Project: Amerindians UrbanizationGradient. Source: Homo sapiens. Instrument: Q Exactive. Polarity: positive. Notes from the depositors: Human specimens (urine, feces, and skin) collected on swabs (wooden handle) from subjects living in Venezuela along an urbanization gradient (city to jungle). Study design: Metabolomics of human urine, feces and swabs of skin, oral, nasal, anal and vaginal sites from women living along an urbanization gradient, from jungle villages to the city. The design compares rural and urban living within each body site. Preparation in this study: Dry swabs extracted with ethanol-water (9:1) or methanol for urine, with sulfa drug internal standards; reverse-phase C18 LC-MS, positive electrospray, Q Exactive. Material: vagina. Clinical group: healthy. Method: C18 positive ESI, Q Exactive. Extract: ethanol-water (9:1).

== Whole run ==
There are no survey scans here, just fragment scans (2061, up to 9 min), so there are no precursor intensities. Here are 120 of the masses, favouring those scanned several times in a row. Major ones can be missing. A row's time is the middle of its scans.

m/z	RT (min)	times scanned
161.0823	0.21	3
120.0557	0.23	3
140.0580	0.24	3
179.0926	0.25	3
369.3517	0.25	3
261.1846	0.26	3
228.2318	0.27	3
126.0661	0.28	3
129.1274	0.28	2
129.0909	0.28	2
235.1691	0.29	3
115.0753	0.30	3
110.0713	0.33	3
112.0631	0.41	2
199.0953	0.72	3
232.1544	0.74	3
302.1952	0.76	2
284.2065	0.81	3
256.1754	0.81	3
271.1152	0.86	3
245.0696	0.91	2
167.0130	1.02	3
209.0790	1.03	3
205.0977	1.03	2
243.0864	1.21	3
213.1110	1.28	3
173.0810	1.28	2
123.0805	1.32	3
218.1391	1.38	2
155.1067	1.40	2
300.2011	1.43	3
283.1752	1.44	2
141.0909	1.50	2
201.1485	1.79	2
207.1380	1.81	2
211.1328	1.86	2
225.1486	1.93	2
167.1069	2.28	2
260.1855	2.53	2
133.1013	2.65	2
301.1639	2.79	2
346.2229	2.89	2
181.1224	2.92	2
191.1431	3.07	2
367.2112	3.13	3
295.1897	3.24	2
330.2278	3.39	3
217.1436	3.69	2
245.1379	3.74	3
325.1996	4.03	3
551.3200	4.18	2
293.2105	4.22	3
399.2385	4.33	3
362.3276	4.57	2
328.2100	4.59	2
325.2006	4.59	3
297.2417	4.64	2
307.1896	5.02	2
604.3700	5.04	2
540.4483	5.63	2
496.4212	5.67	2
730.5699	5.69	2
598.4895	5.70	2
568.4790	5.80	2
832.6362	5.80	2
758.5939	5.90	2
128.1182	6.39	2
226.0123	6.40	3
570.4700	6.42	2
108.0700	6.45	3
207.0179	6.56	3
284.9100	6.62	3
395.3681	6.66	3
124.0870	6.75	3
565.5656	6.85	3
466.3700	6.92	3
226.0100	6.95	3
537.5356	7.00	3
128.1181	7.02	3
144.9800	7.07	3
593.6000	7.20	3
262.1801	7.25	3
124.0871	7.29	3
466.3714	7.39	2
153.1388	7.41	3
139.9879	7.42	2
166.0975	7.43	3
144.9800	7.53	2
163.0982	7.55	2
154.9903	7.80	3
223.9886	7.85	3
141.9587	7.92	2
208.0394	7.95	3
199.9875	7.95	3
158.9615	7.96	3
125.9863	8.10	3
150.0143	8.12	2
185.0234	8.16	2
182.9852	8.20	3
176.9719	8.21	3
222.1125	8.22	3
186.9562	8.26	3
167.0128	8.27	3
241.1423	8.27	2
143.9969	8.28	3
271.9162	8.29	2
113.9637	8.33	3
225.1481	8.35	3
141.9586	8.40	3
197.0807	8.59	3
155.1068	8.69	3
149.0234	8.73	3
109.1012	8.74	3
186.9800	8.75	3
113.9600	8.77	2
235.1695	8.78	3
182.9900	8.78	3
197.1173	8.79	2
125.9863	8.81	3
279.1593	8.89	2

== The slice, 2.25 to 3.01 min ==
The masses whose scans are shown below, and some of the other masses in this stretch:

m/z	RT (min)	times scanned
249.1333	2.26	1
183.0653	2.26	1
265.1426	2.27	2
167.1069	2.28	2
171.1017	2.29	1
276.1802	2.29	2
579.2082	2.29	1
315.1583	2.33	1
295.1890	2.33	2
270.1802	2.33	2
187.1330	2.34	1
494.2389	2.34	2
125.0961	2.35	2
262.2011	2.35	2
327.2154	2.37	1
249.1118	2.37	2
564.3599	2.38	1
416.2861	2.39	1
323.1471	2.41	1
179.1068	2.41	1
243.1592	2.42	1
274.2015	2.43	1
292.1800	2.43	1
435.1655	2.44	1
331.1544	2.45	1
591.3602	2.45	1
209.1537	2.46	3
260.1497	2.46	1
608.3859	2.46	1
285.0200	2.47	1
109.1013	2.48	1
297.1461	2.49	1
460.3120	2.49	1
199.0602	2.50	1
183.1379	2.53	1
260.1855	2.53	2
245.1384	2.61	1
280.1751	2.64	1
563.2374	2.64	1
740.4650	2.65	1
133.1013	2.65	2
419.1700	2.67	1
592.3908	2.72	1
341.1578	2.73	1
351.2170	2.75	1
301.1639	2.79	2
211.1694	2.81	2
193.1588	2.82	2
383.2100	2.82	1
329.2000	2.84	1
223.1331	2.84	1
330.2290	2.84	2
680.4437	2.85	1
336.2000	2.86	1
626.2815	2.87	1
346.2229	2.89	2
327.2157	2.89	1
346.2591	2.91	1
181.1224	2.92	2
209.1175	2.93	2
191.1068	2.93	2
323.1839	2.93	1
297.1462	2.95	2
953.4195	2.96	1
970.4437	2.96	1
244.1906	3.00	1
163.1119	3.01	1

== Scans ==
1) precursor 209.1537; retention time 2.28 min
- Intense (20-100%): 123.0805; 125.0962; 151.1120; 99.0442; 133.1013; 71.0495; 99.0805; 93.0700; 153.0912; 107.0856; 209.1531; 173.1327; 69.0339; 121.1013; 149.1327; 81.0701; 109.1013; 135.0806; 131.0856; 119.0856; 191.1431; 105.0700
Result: The ion is C13H21O2+.
Fragment ions: 209.1531 = precursor | 191.1431 = C13H19O+ | 173.1327 = C13H17+ | 153.0912 = C9H13O2+ | 151.1120 = C10H15O+ | 149.1327 = C11H17+ | 133.1013 = C10H13+ | 131.0856 = C10H11+ | 119.0856 = C9H11+ | 109.1013 = C8H13+ | 107.0856 = C8H11+ | 105.0700 = C8H9+ | 99.0805 = C6H11O+ | 99.0442 = C5H7O2+ | 93.0700 = C7H9+ | 81.0701 = C6H9+ | 71.0495 = C4H7O+ | 69.0339 = C4H5O+

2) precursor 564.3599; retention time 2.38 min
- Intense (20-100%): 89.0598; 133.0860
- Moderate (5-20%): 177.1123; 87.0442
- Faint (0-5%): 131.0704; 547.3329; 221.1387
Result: [M+NH4]+ of dodecaethylene glycol (C24H50O13); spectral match. OCCOCCOCCOCCOCCOCCOCCOCCOCCOCCOCCOCCO. (Organooxygen compounds).
Fragment ions: 547.3329 = C24H51O13+ | 221.1387 = C10H21O5+ | 177.1123 = C8H17O4+ | 133.0860 = C6H13O3+ | 131.0704 = C6H11O3+ | 89.0598 = C4H9O2+ | 87.0442 = C4H7O2+

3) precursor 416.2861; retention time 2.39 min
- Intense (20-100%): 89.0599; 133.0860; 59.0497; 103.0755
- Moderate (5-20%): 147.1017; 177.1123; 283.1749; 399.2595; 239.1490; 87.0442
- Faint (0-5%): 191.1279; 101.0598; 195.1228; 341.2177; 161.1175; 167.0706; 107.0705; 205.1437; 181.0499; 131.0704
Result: Ion C18H42NO9+, likely [M+NH4]+ of C18H38O9; structure open. Likely class: Organooxygen compounds.
Fragment ions: 399.2595 = C18H39O9+ | 283.1749 = C12H27O7+ | 239.1490 = C10H23O6+ | 195.1228 = C8H19O5+ | 191.1279 = C9H19O4+ | 177.1123 = C8H17O4+ | 147.1017 = C7H15O3+ | 133.0860 = C6H13O3+ | 103.0755 = C5H11O2+ | 101.0598 = C5H9O2+ | 89.0599 = C4H9O2+ | 87.0442 = C4H7O2+ | 59.0497 = C3H7O+
Ranked candidates for C18H38O9 [M+NH4]+: CC(O)COC(C)COCCOCCOCCOCCOCCOCCO (in silico) (0.13) | COCCOCCOCCOCCOCCOCCOCCOCCCO (0.05) | COCCOCCOCCOCCOCCOCCOCCOCCOC (0.05) | CC(CO)OCC(C)OCCOCCOCCOCCOCCOCCO (in silico) (0.03) | something else (0.74)

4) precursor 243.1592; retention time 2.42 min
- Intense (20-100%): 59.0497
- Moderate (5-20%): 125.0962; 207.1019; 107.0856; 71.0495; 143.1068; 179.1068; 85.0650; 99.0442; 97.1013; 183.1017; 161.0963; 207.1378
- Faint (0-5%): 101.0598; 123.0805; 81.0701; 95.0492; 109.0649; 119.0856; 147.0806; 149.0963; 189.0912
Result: The ion is C13H23O4+.
Fragment ions: 207.1378 = C13H19O2+ | 183.1017 = C10H15O3+ | 179.1068 = C11H15O2+ | 161.0963 = C11H13O+ | 143.1068 = C8H15O2+ | 109.0649 = C7H9O+ | 107.0856 = C8H11+ | 101.0598 = C5H9O2+ | 99.0442 = C5H7O2+ | 97.1013 = C7H13+ | 95.0492 = C6H7O+ | 85.0650 = C5H9O+ | 81.0701 = C6H9+ | 71.0495 = C4H7O+ | 59.0497 = C3H7O+

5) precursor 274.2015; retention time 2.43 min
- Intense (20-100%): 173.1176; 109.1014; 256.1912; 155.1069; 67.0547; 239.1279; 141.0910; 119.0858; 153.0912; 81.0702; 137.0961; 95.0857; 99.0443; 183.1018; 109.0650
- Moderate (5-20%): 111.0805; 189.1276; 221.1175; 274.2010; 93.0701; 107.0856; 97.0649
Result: The ion is C14H28NO4+.
Fragment ions: 274.2010 = precursor | 256.1912 = C14H26NO3+ | 189.1276 = C13H17O+ | 173.1176 = C9H17O3+ | 155.1069 = C9H15O2+ | 141.0910 = C8H13O2+ | 137.0961 = C9H13O+ | 119.0858 = C9H11+ | 111.0805 = C7H11O+ | 109.1014 = C8H13+ | 109.0650 = C7H9O+ | 107.0856 = C8H11+ | 99.0443 = C5H7O2+ | 97.0649 = C6H9O+ | 95.0857 = C7H11+ | 93.0701 = C7H9+ | 81.0702 = C6H9+ | 67.0547 = C5H7+

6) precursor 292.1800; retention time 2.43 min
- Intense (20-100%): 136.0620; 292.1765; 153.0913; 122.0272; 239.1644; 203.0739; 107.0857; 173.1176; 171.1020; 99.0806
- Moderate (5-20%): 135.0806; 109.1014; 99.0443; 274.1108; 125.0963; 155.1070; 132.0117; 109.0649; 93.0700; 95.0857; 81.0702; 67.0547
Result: Small ions: 155.1070 C9H15O2+, 109.1014 C8H13+, 107.0857 C8H11+, 99.0806 C6H11O+, 99.0443 C5H7O2+, 95.0857 C7H11+, 93.0700 C7H9+, 81.0702 C6H9+, 67.0547 C5H7+.

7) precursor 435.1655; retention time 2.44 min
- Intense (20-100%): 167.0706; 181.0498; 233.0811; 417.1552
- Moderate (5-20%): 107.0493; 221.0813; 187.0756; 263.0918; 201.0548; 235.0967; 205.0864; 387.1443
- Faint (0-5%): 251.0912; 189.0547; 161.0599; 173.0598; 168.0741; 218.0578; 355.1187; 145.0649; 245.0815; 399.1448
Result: Ion C22H27O9+, likely [M+H]+ of C22H26O9; structure open. Likely class: Furanoid lignans.
Fragment ions: 417.1552 = C22H25O8+ | 387.1443 = C21H23O7+ | 263.0918 = C14H15O5+ | 251.0912 = C13H15O5+ | 235.0967 = C13H15O4+ | 233.0811 = C13H13O4+ | 221.0813 = C12H13O4+ | 205.0864 = C12H13O3+ | 201.0548 = C12H9O3+ | 189.0547 = C11H9O3+ | 187.0756 = C12H11O2+ | 181.0498 = C9H9O4+ | 173.0598 = C11H9O2+ | 167.0706 = C9H11O3+ | 161.0599 = C10H9O2+ | 107.0493 = C7H7O+
Ranked candidates for C22H26O9 [M+H]+: Ciwujiatone, COc1cc(C(=O)C2COC(c3cc(OC)c(O)c(OC)c3)C2CO)cc(OC)c1O (0.45) | COc1cc(C2OCC3C2COC3(O)c2cc(OC)c(O)c(OC)c2)cc(OC)c1O (in silico) (0.03) | something else (0.52)

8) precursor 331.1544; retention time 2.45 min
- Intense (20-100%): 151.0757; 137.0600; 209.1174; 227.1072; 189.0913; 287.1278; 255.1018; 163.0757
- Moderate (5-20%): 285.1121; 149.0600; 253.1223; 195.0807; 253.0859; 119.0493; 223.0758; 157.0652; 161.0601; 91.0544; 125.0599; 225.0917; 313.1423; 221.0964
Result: The ion is C19H23O5+.
Fragment ions: 313.1423 = C19H21O4+ | 287.1278 = C17H19O4+ | 285.1121 = C17H17O4+ | 255.1018 = C16H15O3+ | 253.1223 = C17H17O2+ | 253.0859 = C16H13O3+ | 227.1072 = C15H15O2+ | 225.0917 = C15H13O2+ | 221.0964 = C16H13O+ | 209.1174 = C12H17O3+ | 195.0807 = C14H11O+ | 189.0913 = C12H13O2+ | 163.0757 = C10H11O2+ | 161.0601 = C10H9O2+ | 157.0652 = C11H9O+ | 151.0757 = C9H11O2+ | 149.0600 = C9H9O2+ | 137.0600 = C8H9O2+ | 125.0599 = C7H9O2+ | 119.0493 = C8H7O+ | 91.0544 = C7H7+

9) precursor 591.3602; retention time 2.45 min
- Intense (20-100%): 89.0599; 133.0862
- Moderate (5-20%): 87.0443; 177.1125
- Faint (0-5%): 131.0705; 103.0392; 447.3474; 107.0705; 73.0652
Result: [M+H]+, C26H54O14, OCCOCCOCCOCCOCCOCCOCCOCCOCCOCCOCCOCCOCCO, HO-PEG13-OH [level 2] A positional isomer or stereoisomer could give the same spectrum.
Fragment ions: 177.1125 = C8H17O4+ | 133.0862 = C6H13O3+ | 131.0705 = C6H11O3+ | 89.0599 = C4H9O2+ | 87.0443 = C4H7O2+

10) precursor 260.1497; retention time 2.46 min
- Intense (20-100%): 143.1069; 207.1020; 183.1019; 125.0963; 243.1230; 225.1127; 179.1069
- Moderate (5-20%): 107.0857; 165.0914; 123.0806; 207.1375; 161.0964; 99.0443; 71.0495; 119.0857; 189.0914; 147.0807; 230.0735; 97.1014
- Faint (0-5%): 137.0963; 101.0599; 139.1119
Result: The ion is C12H22NO5+.
Fragment ions: 243.1230 = C12H19O5+ | 225.1127 = C12H17O4+ | 207.1020 = C12H15O3+ | 189.0914 = C12H13O2+ | 183.1019 = C10H15O3+ | 179.1069 = C11H15O2+ | 165.0914 = C10H13O2+ | 161.0964 = C11H13O+ | 147.0807 = C10H11O+ | 143.1069 = C8H15O2+ | 139.1119 = C9H15O+ | 137.0963 = C9H13O+ | 119.0857 = C9H11+ | 107.0857 = C8H11+ | 101.0599 = C5H9O2+ | 99.0443 = C5H7O2+ | 97.1014 = C7H13+ | 71.0495 = C4H7O+

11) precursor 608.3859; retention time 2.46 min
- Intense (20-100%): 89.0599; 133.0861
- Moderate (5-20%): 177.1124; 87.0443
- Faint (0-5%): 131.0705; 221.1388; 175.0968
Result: Appears at about the same time as scan 9, and together they fit one molecule, C26H54O14, as [M+H]+ there and [M+NH4]+ here. [M+NH4]+ of C26H54O14. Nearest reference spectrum HO-PEG13-OH, OCCOCCOCCOCCOCCOCCOCCOCCOCCOCCOCCOCCOCCO; the fit is partial, so an isomer is as likely.
Fragment ions: 221.1388 = C10H21O5+ | 177.1124 = C8H17O4+ | 133.0861 = C6H13O3+ | 89.0599 = C4H9O2+ | 87.0443 = C4H7O2+

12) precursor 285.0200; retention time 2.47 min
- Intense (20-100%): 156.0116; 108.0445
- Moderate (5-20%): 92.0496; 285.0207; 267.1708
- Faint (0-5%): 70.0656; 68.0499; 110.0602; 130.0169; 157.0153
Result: Level 2: Sulfachloropyridazine | C10H9ClN4O2S | [M+H]+ | Nc1ccc(S(=O)(=O)Nc2ccc(Cl)nn2)cc1 Ambiguous: Sulfaclozine (Nc1ccc(S(=O)(=O)Nc2cncc(Cl)n2)cc1) fits too. Compound class: Benzenoids > Benzene and substituted derivatives.
Fragment ions: 285.0207 = precursor | 156.0116 = C6H6NO2S+ | 130.0169 = C4H5ClN3+ | 110.0602 = C6H8NO+ | 108.0445 = C6H6NO+ | 92.0496 = C6H6N+ | 68.0499 = C4H6N+

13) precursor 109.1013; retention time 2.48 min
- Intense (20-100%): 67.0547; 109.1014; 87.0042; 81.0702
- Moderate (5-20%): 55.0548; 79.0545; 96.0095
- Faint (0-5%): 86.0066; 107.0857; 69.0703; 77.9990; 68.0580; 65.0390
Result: The ion is C8H13+.
Fragment ions: 109.1014 = precursor | 81.0702 = C6H9+ | 79.0545 = C6H7+ | 67.0547 = C5H7+ | 55.0548 = C4H7+

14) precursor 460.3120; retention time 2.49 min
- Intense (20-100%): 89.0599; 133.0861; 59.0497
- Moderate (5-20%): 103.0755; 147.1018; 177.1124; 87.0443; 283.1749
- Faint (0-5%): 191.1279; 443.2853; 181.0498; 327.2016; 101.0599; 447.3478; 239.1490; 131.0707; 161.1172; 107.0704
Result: Ion C20H46NO10+, likely [M+NH4]+ of C20H42O10; structure open. Likely class: Organooxygen compounds.
Fragment ions: 443.2853 = C20H43O10+ | 283.1749 = C12H27O7+ | 191.1279 = C9H19O4+ | 177.1124 = C8H17O4+ | 147.1018 = C7H15O3+ | 133.0861 = C6H13O3+ | 103.0755 = C5H11O2+ | 89.0599 = C4H9O2+ | 87.0443 = C4H7O2+ | 59.0497 = C3H7O+
Ranked candidates for C20H42O10 [M+NH4]+: CC(O)COC(C)COCCOCCOCCOCCOCCOCCOCCO (in silico) (0.09) | CC(CO)OCC(C)OCCOCCOCCOCCOCCOCCOCCO (in silico) (0.06) | something else (0.85)

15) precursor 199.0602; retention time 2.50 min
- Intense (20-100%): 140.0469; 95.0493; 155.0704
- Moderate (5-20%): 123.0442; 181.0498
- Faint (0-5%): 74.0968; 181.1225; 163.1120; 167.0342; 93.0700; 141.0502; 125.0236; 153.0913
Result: Level 2: Syringic acid | C9H10O5 | [M+H]+ | O(C)c1cc(C(=O)O)cc(OC)c1O. Belongs to Benzenoids / Benzene and substituted derivatives.
Fragment ions: 181.0498 = C9H9O4+ | 167.0342 = C8H7O4+ | 155.0704 = C8H11O3+ | 140.0469 = C7H8O3+• | 125.0236 = C6H5O3+ | 123.0442 = C7H7O2+ | 95.0493 = C6H7O+

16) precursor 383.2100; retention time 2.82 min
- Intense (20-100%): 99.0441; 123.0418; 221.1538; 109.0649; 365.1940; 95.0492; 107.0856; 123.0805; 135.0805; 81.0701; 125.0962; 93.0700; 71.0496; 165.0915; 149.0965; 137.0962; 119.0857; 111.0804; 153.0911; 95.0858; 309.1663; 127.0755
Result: Small ions: 149.0965 C10H13O+, 137.0962 C9H13O+, 127.0755 C7H11O2+, 119.0857 C9H11+, 111.0804 C7H11O+, 109.0649 C7H9O+, 107.0856 C8H11+, 99.0441 C5H7O2+, 95.0858 C7H11+, 95.0492 C6H7O+, 93.0700 C7H9+, 81.0701 C6H9+, 71.0496 C4H7O+.

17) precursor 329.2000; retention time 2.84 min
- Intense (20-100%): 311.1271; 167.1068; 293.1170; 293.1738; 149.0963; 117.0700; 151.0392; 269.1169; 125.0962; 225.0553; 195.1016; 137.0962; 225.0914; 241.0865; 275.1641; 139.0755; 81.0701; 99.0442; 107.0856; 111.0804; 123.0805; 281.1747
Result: Small ions: 149.0963 C10H13O+, 137.0962 C9H13O+, 117.0700 C9H9+, 111.0804 C7H11O+, 107.0856 C8H11+, 99.0442 C5H7O2+, 81.0701 C6H9+.

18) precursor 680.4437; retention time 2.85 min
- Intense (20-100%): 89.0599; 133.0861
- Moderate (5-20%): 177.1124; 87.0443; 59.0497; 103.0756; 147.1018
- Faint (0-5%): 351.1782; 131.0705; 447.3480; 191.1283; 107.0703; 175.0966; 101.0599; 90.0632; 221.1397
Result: Ion C30H66NO15+, likely [M+NH4]+ of C30H62O15; structure open. Likely class: Organooxygen compounds.
Fragment ions: 177.1124 = C8H17O4+ | 147.1018 = C7H15O3+ | 133.0861 = C6H13O3+ | 103.0756 = C5H11O2+ | 89.0599 = C4H9O2+ | 87.0443 = C4H7O2+ | 59.0497 = C3H7O+
Ranked candidates for C30H62O15 [M+NH4]+: CCOCCOCCOCCOCCOCCOCCOCCOCCOCCOCCOCCOCCOCCOCCO (0.43) | OCCOCCOCCOCCOCCOCCOCCCCOCCOCCOCCOCCOCCOCCOCCO (0.17) | something else (0.40)

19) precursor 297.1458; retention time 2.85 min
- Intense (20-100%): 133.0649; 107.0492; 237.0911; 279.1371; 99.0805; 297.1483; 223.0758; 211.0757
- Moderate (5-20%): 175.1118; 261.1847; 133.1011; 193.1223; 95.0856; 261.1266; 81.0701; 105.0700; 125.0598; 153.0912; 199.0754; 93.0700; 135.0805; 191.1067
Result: Best ion formula, uncertain: C14H21N2O5+. This scan alone may not settle the call.
Fragment ions: 297.1483 = precursor | 199.0754 = C13H11O2+ | 193.1223 = C12H17O2+ | 191.1067 = C12H15O2+ | 175.1118 = C12H15O+ | 153.0912 = C9H13O2+ | 133.1011 = C10H13+ | 133.0649 = C9H9O+ | 125.0598 = C7H9O2+ | 107.0492 = C7H7O+ | 105.0700 = C8H9+ | 99.0805 = C6H11O+ | 95.0856 = C7H11+ | 93.0700 = C7H9+ | 81.0701 = C6H9+

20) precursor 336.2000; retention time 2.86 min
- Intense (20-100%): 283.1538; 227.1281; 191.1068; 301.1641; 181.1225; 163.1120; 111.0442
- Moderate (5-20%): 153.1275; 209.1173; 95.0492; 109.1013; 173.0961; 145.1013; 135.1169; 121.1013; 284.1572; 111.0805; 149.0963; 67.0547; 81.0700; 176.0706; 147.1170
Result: A weak lead: MG 12:2;O3, C15H26O7, [M+NH4]+.
Fragment ions: 301.1641 = C15H25O6+ | 283.1538 = C15H23O5+ | 227.1281 = C12H19O4+ | 209.1173 = C12H17O3+ | 191.1068 = C12H15O2+ | 181.1225 = C11H17O2+ | 176.0706 = C10H10NO2+ | 173.0961 = C12H13O+ | 163.1120 = C11H15O+ | 153.1275 = C10H17O+ | 149.0963 = C10H13O+ | 147.1170 = C11H15+ | 145.1013 = C11H13+ | 135.1169 = C10H15+ | 111.0805 = C7H11O+ | 111.0442 = C6H7O2+ | 109.1013 = C8H13+ | 95.0492 = C6H7O+ | 81.0700 = C6H9+ | 67.0547 = C5H7+

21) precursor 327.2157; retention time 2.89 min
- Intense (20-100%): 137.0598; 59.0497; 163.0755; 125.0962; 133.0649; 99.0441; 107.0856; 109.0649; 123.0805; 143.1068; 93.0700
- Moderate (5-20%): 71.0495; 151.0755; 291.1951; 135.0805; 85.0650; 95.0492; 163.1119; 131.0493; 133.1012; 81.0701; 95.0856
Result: Ion C18H31O5+, likely [M+H]+ of C18H30O5; structure open.
Fragment ions: 291.1951 = C18H27O3+ | 163.1119 = C11H15O+ | 163.0755 = C10H11O2+ | 151.0755 = C9H11O2+ | 143.1068 = C8H15O2+ | 137.0598 = C8H9O2+ | 133.1012 = C10H13+ | 133.0649 = C9H9O+ | 131.0493 = C9H7O+ | 109.0649 = C7H9O+ | 107.0856 = C8H11+ | 99.0441 = C5H7O2+ | 95.0856 = C7H11+ | 95.0492 = C6H7O+ | 93.0700 = C7H9+ | 85.0650 = C5H9O+ | 81.0701 = C6H9+ | 71.0495 = C4H7O+ | 59.0497 = C3H7O+

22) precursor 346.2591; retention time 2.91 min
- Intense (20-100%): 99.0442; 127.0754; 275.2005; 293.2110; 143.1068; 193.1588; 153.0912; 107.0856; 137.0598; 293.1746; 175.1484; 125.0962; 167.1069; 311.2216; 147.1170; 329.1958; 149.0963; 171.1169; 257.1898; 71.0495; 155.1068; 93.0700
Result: Ion C18H36NO5+, likely [M+NH4]+ of C18H32O5; structure open.
Fragment ions: 311.2216 = C18H31O4+ | 293.2110 = C18H29O3+ | 275.2005 = C18H27O2+ | 257.1898 = C18H25O+ | 175.1484 = C13H19+ | 171.1169 = C13H15+ | 167.1069 = C10H15O2+ | 155.1068 = C9H15O2+ | 153.0912 = C9H13O2+ | 149.0963 = C10H13O+ | 147.1170 = C11H15+ | 143.1068 = C8H15O2+ | 137.0598 = C8H9O2+ | 127.0754 = C7H11O2+ | 107.0856 = C8H11+ | 99.0442 = C5H7O2+ | 93.0700 = C7H9+ | 71.0495 = C4H7O+

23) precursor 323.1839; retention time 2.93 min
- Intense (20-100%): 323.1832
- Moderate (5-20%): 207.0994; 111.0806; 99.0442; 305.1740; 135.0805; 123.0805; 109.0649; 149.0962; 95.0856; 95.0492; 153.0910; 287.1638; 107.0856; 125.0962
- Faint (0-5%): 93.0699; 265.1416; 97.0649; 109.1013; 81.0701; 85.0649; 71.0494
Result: Mass differences fit H2O to 305.1740, 2 H2O to 287.1638. Small ions: 149.0962 C10H13O+, 111.0806 C7H11O+, 109.1013 C8H13+, 109.0649 C7H9O+, 107.0856 C8H11+, 99.0442 C5H7O2+, 97.0649 C6H9O+, 95.0856 C7H11+, 95.0492 C6H7O+, 93.0699 C7H9+, 85.0649 C5H9O+, 81.0701 C6H9+, 71.0494 C4H7O+.

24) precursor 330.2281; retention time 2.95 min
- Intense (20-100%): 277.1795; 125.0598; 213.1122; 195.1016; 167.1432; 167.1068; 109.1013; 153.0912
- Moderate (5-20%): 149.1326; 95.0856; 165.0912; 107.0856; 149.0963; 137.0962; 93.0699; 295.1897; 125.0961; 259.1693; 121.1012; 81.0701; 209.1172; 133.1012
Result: Ion C17H32NO5+, likely [M+NH4]+ of C17H28O5; structure open.
Fragment ions: 295.1897 = C17H27O4+ | 277.1795 = C17H25O3+ | 259.1693 = C17H23O2+ | 213.1122 = C11H17O4+ | 167.1432 = C11H19O+ | 167.1068 = C10H15O2+ | 165.0912 = C10H13O2+ | 153.0912 = C9H13O2+ | 149.1326 = C11H17+ | 149.0963 = C10H13O+ | 137.0962 = C9H13O+ | 133.1012 = C10H13+ | 125.0598 = C7H9O2+ | 109.1013 = C8H13+ | 107.0856 = C8H11+ | 95.0856 = C7H11+ | 93.0699 = C7H9+ | 81.0701 = C6H9+

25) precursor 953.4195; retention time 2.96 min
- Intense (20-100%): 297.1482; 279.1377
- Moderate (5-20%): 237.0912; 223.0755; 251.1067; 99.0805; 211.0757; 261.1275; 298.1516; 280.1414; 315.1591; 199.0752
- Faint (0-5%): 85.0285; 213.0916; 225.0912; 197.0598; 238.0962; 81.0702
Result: Best ion formula, uncertain: C50H65O18+.
Fragment ions: 315.1591 = C19H23O4+ | 297.1482 = C19H21O3+ | 279.1377 = C19H19O2+ | 261.1275 = C19H17O+ | 251.1067 = C17H15O2+ | 237.0912 = C16H13O2+ | 223.0755 = C15H11O2+ | 211.0757 = C14H11O2+ | 199.0752 = C13H11O2+ | 99.0805 = C6H11O+
Ranked candidates for C25H32O9 [2M+H]+: OCC1OC(OC2CCc3ccc(O)c(c3)-c3cc(ccc3O)CCC(O)C2)C(O)C(O)C1O (0.24) | something else (0.76)

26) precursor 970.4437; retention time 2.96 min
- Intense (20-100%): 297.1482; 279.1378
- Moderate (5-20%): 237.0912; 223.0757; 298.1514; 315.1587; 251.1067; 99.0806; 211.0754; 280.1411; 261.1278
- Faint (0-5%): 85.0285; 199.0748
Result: Best ion formula, uncertain: C50H68NO18+. This ion alone may not settle the call.
Fragment ions: 315.1587 = C19H23O4+ | 297.1482 = C19H21O3+ | 279.1378 = C19H19O2+ | 261.1278 = C19H17O+ | 251.1067 = C17H15O2+ | 237.0912 = C16H13O2+ | 223.0757 = C15H11O2+ | 211.0754 = C14H11O2+ | 99.0806 = C6H11O+

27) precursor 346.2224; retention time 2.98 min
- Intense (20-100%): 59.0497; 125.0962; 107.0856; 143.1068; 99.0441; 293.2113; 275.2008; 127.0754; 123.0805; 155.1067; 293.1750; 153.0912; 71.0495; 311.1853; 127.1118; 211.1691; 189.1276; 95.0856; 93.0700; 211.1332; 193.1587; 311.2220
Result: Ion C17H32NO6+, likely [M+NH4]+ of C17H28O6; structure open.
Fragment ions: 311.1853 = C17H27O5+ | 293.1750 = C17H25O4+ | 211.1691 = C13H23O2+ | 211.1332 = C12H19O3+ | 193.1587 = C13H21O+ | 189.1276 = C13H17O+ | 155.1067 = C9H15O2+ | 153.0912 = C9H13O2+ | 143.1068 = C8H15O2+ | 127.1118 = C8H15O+ | 127.0754 = C7H11O2+ | 107.0856 = C8H11+ | 99.0441 = C5H7O2+ | 95.0856 = C7H11+ | 93.0700 = C7H9+ | 71.0495 = C4H7O+ | 59.0497 = C3H7O+

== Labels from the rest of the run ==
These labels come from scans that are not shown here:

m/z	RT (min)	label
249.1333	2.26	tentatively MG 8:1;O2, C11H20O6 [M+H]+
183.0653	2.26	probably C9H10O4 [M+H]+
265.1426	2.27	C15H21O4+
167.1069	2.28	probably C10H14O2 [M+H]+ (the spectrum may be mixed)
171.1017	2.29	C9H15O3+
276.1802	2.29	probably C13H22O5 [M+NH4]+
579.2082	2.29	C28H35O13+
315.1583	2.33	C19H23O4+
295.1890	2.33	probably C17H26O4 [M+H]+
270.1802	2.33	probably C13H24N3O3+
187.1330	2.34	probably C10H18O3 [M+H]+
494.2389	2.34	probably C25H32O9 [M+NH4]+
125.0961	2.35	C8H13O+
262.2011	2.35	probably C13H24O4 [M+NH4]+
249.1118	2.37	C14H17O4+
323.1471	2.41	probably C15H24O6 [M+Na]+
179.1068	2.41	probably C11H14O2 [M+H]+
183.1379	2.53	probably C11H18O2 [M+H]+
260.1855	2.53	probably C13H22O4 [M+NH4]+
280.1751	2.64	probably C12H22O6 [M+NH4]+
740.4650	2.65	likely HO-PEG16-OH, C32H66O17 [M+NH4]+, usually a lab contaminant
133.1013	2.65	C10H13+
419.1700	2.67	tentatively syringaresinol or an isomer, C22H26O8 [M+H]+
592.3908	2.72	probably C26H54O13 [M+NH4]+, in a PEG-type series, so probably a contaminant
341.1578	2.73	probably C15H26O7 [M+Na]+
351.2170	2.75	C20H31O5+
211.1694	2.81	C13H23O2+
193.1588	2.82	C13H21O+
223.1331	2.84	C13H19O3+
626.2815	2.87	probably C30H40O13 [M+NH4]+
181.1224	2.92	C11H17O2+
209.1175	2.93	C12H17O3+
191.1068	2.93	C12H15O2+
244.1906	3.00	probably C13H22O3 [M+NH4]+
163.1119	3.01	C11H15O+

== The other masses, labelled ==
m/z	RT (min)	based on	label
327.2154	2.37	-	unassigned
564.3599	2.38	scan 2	putatively dodecaethylene glycol, C24H50O13 [M+NH4]+, usually a lab contaminant
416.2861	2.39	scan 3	probably C18H38O9 [M+NH4]+, in a PEG-type series, so probably a contaminant
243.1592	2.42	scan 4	C13H23O4+
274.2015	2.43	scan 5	C14H28NO4+
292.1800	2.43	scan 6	unassigned
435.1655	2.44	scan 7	probably C22H26O9 [M+H]+
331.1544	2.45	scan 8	C19H23O5+
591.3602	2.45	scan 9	putatively HO-PEG13-OH, C26H54O14 [M+H]+, usually a lab contaminant
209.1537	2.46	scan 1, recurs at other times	C13H21O2+ (perhaps background, or a peak's tail)
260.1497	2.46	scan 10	C12H22NO5+
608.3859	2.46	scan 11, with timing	probably [M+NH4]+ of the molecule that gives 591.3602 (putatively HO-PEG13-OH), usually a lab contaminant
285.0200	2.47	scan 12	putatively Sulfachloropyridazine or an isomer, C10H9ClN4O2S [M+H]+, often an added standard
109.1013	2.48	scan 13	C8H13+
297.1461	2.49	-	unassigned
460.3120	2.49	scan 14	probably C20H42O10 [M+NH4]+, in a PEG-type series, so probably a contaminant
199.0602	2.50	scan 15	putatively Syringic acid, C9H10O5 [M+H]+
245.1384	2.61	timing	probably [M+H-H2O]+ of the molecule that gives 280.1751 (C12H22O6)
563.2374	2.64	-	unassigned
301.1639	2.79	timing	probably [M+H-H2O]+ of the molecule that gives 336.2000 (tentatively MG 12:2;O3)
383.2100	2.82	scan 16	unassigned
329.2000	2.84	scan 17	unassigned
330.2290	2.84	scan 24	probably C17H28O5 [M+NH4]+
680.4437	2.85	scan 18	probably C30H62O15 [M+NH4]+
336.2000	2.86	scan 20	tentatively MG 12:2;O3, C15H26O7 [M+NH4]+
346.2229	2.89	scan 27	probably C17H28O6 [M+NH4]+
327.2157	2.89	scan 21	probably C18H30O5 [M+H]+
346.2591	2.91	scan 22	probably C18H32O5 [M+NH4]+
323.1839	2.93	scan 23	unassigned
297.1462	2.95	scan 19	tentatively C14H21N2O5+
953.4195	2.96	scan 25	tentatively C50H65O18+
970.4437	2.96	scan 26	tentatively C50H68NO18+

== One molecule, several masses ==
- At 2.45 min, 2 masses probably come from one molecule, putatively HO-PEG13-OH (C26H54O14), usually a lab contaminant: 591.3602 [M+H]+ and 608.3859 [M+NH4]+.
- At 2.64 min, 2 masses probably come from one molecule, C12H22O6: 280.1751 [M+NH4]+ and 245.1384 [M+H-H2O]+.
- At 2.86 min, 2 masses probably come from one molecule, tentatively MG 12:2;O3 (C15H26O7): 336.2000 [M+NH4]+ and 301.1639 [M+H-H2O]+.